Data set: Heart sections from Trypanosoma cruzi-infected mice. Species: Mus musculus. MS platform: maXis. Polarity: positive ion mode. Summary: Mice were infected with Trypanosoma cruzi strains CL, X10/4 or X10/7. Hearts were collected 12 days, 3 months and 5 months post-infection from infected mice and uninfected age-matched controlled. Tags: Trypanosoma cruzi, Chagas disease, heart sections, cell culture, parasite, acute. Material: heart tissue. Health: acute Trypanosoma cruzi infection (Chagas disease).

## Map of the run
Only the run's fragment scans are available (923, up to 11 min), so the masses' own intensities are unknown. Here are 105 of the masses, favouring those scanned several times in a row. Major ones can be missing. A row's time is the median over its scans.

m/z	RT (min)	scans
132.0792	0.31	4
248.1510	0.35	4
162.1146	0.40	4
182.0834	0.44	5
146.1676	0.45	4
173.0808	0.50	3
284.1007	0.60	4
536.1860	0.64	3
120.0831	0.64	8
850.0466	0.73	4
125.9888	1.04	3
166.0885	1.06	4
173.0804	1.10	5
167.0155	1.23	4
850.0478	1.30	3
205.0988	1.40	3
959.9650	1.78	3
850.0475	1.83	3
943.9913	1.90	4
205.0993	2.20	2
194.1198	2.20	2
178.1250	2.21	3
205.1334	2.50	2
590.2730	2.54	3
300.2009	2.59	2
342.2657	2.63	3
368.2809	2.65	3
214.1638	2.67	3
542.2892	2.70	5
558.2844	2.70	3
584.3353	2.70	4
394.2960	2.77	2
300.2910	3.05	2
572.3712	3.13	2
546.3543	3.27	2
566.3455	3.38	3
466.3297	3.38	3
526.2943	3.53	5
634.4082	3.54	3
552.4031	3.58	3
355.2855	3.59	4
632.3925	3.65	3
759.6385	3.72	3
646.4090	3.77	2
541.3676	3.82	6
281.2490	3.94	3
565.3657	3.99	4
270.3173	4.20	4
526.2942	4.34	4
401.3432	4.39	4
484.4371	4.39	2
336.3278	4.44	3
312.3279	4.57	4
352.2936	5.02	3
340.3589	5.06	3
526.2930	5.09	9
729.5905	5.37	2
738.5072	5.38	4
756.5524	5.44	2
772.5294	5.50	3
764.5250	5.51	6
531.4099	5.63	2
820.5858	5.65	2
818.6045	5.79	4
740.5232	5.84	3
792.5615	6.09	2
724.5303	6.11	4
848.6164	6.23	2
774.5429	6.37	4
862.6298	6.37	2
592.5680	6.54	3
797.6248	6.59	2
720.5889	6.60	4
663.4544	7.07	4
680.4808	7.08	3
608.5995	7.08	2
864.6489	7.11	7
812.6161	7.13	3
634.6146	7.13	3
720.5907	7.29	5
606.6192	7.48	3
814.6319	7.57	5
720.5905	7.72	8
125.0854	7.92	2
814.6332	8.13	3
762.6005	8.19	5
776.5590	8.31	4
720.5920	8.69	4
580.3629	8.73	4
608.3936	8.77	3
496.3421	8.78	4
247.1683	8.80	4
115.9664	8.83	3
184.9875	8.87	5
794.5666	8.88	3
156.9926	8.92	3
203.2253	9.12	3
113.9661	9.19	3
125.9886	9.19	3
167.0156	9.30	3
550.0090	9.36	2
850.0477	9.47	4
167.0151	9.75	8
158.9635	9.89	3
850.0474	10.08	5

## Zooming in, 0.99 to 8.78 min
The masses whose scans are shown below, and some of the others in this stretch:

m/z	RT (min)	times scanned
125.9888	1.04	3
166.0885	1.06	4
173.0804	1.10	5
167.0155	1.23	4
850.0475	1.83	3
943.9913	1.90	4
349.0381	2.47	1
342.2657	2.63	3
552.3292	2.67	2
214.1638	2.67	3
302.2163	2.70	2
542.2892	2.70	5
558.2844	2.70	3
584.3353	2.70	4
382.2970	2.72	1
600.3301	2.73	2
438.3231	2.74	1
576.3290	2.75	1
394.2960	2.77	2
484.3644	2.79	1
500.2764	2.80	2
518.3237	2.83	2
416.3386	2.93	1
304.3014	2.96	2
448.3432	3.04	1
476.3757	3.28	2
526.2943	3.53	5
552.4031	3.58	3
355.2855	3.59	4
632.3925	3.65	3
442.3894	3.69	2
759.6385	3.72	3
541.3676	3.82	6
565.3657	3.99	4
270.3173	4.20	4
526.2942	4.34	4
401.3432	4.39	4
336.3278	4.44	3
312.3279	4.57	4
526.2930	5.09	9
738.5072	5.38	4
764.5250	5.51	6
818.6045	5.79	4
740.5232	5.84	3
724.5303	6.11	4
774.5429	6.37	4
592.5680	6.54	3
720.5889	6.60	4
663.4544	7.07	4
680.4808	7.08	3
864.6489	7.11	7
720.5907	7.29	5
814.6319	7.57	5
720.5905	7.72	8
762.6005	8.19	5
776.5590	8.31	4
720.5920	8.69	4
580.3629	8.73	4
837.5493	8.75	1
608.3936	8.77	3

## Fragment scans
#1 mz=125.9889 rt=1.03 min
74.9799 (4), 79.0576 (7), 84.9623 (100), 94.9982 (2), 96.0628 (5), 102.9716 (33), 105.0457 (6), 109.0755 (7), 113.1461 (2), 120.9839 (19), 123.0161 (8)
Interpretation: Reads as inorganic or metal-containing ion.

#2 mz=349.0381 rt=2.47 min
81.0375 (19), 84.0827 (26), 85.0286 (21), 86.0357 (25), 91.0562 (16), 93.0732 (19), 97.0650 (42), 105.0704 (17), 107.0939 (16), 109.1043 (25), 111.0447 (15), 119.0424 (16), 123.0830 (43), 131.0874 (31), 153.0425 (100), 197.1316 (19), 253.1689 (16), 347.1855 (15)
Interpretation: Small ions: 105.0704 C8H9+, 85.0286 C4H5O2+. Formula: undetermined. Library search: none.

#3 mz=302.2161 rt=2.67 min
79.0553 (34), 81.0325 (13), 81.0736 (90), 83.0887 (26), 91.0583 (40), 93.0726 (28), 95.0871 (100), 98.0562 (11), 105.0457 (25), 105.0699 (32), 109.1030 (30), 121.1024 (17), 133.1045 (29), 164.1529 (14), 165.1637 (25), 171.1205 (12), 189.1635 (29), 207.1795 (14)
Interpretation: Small ions: 95.0871 C7H11+, 79.0553 C6H7+. Formula: undetermined. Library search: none.

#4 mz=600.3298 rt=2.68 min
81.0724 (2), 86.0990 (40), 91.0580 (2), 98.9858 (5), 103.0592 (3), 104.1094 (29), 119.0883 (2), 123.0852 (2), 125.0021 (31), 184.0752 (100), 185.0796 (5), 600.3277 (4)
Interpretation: Best ion formula, uncertain: C30H51NO9P+. A better scan would help confirm this.
Assigned peaks:
600.3277: C30H51NO9P+ (precursor)
98.9858: H4O4P+

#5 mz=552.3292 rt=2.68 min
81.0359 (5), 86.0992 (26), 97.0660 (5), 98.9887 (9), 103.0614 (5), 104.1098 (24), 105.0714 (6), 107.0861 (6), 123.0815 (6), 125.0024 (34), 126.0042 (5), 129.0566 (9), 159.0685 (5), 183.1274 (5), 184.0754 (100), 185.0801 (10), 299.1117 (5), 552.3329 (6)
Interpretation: Tentatively the lipid PC 18:1;O (C26H50NO9P, [M+H]+).
Assigned peaks:
552.3329: C26H51NO9P+ (precursor)
123.0815: C8H11O+
107.0861: C8H11+
105.0714: C8H9+
97.0660: C6H9O+

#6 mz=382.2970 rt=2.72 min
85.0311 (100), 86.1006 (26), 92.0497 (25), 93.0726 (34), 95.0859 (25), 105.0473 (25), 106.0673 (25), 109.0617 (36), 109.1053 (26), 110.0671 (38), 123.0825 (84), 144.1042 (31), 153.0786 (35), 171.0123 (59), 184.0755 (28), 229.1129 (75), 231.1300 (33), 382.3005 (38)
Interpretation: Best ion formula, uncertain: C22H40NO4+. A better scan would help confirm this. Some main peaks are unassigned, so the spectrum may be mixed.

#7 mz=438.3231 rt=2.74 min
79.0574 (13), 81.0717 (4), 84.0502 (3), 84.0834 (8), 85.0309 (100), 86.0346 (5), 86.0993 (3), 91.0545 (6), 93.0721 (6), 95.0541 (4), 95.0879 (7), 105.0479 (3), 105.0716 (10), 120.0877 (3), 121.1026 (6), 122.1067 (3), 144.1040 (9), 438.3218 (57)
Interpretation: Best ion formula, uncertain: C25H44NO5+. Some main peaks are unassigned, so the spectrum may be mixed.

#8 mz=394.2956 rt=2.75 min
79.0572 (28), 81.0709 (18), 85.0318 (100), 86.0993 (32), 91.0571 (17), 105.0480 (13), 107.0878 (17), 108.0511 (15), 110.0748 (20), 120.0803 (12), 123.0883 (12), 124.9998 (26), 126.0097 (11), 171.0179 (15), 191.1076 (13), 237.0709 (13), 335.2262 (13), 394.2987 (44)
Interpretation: Best ion formula, uncertain: C23H40NO4+. Some main peaks are unassigned, so the spectrum may be mixed.

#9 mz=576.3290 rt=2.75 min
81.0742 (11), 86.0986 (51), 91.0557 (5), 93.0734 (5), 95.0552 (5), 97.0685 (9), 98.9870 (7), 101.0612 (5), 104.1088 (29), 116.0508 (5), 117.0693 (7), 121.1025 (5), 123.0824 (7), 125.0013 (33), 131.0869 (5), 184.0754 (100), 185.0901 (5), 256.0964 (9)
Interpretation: Tentatively the lipid PC 20:3;O (C28H50NO9P, [M+H]+).
Assigned peaks:
131.0869: C10H11+
121.1025: C9H13+
117.0693: C9H9+
116.0508: C8H6N+
101.0612: C5H9O2+
91.0557: C7H7+

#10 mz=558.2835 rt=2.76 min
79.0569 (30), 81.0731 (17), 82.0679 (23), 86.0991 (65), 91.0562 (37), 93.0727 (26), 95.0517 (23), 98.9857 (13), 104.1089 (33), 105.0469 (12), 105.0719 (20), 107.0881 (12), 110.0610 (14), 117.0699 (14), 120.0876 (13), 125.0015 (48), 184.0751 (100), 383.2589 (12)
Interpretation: Formula: undetermined. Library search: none.

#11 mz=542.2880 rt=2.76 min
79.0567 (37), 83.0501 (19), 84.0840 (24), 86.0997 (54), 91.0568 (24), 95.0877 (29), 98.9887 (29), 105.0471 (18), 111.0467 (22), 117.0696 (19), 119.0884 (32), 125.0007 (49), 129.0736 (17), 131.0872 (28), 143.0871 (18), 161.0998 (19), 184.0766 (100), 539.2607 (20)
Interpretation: Formula: undetermined. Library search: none.

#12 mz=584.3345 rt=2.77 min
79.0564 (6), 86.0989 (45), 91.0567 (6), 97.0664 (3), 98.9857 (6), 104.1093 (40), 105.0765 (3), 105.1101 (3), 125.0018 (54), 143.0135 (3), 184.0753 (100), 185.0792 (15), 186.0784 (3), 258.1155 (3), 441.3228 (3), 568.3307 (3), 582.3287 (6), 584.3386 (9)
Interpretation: Probably PC 22:5, C30H50NO8P, as [M+H]+. A better scan would help confirm this.
Assigned peaks:
584.3386: C30H51NO8P+ (precursor)
98.9857: H4O4P+

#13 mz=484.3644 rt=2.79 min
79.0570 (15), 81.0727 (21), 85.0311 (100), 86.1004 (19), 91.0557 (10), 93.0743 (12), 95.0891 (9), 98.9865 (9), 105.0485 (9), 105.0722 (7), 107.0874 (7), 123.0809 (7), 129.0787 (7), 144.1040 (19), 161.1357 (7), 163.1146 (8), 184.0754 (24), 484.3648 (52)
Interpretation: Best ion formula, uncertain: C27H50NO6+. Some main peaks are unassigned, so the spectrum may be mixed.

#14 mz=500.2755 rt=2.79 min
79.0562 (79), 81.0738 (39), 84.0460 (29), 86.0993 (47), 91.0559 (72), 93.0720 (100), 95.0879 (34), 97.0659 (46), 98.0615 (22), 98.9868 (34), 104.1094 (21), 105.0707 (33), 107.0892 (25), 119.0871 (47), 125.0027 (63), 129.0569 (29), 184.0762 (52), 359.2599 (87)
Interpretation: Best ion formula, uncertain: C25H43NO7P+. Likely class: Glycerophospholipids. A better scan would help confirm this.
Assigned peaks:
359.2599: C23H35O3+
119.0871: C9H11+
105.0707: C8H9+
98.0615: C5H8NO+
97.0659: C6H9O+
91.0559: C7H7+
84.0460: C4H6NO+

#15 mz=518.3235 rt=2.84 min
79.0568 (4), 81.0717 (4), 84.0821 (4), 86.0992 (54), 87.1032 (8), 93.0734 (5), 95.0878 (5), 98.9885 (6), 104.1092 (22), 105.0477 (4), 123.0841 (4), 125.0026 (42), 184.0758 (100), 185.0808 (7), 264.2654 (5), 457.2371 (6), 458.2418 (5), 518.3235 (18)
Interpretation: Ion C26H49NO7P+, likely [M+H]+ of C26H48NO7P; structure open. Likely class: Glycerophospholipids. A better scan would help confirm this.

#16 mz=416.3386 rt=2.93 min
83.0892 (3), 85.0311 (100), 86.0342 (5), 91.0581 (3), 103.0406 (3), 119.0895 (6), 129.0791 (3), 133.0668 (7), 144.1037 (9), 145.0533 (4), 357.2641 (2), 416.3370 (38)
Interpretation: Best ion formula, uncertain: C23H46NO5+. Another ion of the same compound would help confirm this. Some main peaks are unassigned, so the spectrum may be mixed.

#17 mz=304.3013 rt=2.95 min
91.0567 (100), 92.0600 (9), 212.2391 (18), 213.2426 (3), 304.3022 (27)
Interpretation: Ion formula C21H38N+; adduct and structure open. A better scan would help confirm this. Some main peaks are unassigned, so the spectrum may be mixed.

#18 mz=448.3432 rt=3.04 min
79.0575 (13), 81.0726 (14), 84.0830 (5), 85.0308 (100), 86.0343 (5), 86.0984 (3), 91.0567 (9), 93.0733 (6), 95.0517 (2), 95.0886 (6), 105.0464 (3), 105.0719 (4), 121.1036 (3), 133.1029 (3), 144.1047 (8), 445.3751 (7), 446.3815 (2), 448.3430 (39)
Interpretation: Best ion formula, uncertain: C25H47NNaO4+. Another ion of the same compound would help confirm this. Some main peaks are unassigned, so the spectrum may be mixed.

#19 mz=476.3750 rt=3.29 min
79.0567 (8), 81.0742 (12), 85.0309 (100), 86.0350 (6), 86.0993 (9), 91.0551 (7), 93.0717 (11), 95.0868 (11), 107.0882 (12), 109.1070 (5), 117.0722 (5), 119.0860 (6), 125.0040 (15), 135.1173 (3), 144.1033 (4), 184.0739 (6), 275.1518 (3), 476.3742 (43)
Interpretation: Ion formula C29H50NO4+; adduct and structure open. Some main peaks are unassigned, so the spectrum may be mixed.

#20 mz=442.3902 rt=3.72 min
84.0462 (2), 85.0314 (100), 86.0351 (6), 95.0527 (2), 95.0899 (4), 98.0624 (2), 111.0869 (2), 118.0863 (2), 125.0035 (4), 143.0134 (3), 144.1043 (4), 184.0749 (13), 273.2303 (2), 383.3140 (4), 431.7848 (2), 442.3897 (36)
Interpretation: Best ion formula, uncertain: C26H52NO4+. Some main peaks are unassigned, so the spectrum may be mixed.

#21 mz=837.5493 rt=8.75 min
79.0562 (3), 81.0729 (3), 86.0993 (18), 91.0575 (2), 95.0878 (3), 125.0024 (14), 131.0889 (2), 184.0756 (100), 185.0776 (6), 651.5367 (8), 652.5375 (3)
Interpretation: Probably PS 40:6, C46H78NO10P, as [M+H]+. What was isolated is the M+1 isotope of that ion.

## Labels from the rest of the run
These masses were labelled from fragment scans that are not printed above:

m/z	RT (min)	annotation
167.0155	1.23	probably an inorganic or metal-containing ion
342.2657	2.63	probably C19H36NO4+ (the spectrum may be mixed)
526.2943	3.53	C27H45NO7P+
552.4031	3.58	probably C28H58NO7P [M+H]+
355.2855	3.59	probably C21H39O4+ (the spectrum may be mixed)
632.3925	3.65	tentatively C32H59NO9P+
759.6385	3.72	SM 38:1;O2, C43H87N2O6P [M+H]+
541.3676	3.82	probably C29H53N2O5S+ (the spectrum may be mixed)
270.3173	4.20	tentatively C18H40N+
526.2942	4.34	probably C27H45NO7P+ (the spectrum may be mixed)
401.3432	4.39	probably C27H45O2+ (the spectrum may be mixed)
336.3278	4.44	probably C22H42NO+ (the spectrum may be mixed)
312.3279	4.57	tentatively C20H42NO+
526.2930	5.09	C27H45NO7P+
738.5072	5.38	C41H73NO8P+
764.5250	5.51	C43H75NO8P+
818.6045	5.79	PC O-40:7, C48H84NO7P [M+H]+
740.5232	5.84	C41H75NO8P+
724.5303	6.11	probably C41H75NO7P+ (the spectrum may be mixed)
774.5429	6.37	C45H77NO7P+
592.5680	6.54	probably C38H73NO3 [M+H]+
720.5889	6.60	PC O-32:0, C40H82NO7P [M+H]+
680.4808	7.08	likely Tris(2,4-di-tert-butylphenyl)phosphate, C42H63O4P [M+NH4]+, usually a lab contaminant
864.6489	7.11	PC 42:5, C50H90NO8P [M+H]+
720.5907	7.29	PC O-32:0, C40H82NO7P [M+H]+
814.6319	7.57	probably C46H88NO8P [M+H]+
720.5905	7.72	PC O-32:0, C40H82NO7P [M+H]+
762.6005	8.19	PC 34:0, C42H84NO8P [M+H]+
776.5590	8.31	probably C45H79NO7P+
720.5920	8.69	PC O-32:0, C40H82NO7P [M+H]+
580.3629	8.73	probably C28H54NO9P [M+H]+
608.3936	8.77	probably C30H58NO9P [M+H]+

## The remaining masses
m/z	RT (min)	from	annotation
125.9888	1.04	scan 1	probably an inorganic or metal-containing ion
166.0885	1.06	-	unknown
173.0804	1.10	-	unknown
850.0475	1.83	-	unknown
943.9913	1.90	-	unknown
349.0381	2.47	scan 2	unknown
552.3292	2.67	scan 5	tentatively PC 18:1;O, C26H50NO9P [M+H]+
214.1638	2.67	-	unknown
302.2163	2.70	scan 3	unknown
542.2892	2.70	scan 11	unknown
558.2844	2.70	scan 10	unknown
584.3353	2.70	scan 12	likely PC 22:5, C30H50NO8P [M+H]+
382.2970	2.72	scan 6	tentatively C22H40NO4+ (the spectrum may be mixed)
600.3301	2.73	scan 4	tentatively C30H51NO9P+
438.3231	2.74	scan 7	tentatively C25H44NO5+ (the spectrum may be mixed)
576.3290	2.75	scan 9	tentatively PC 20:3;O, C28H50NO9P [M+H]+
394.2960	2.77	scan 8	tentatively C23H40NO4+ (the spectrum may be mixed)
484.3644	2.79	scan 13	tentatively C27H50NO6+ (the spectrum may be mixed)
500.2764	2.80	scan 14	tentatively C25H43NO7P+
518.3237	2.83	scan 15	probably C26H48NO7P [M+H]+
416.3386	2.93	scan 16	tentatively C23H46NO5+ (the spectrum may be mixed)
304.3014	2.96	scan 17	probably C21H38N+ (the spectrum may be mixed)
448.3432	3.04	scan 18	tentatively C25H47NNaO4+ (the spectrum may be mixed)
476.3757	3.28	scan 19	probably C29H50NO4+ (the spectrum may be mixed)
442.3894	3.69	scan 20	tentatively C26H52NO4+ (the spectrum may be mixed)
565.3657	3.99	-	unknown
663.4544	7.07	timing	probably [M+H]+ of the molecule that gives 680.4808 (likely Tris(2,4-di-tert-butylphenyl)phosphate), usually a lab contaminant
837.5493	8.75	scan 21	perhaps an isotope peak of C46H79NO10P+

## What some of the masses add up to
- At 7.08 min, 2 masses probably come from one molecule, likely Tris(2,4-di-tert-butylphenyl)phosphate (C42H63O4P), usually a lab contaminant: 680.4808 [M+NH4]+ and 663.4544 [M+H]+.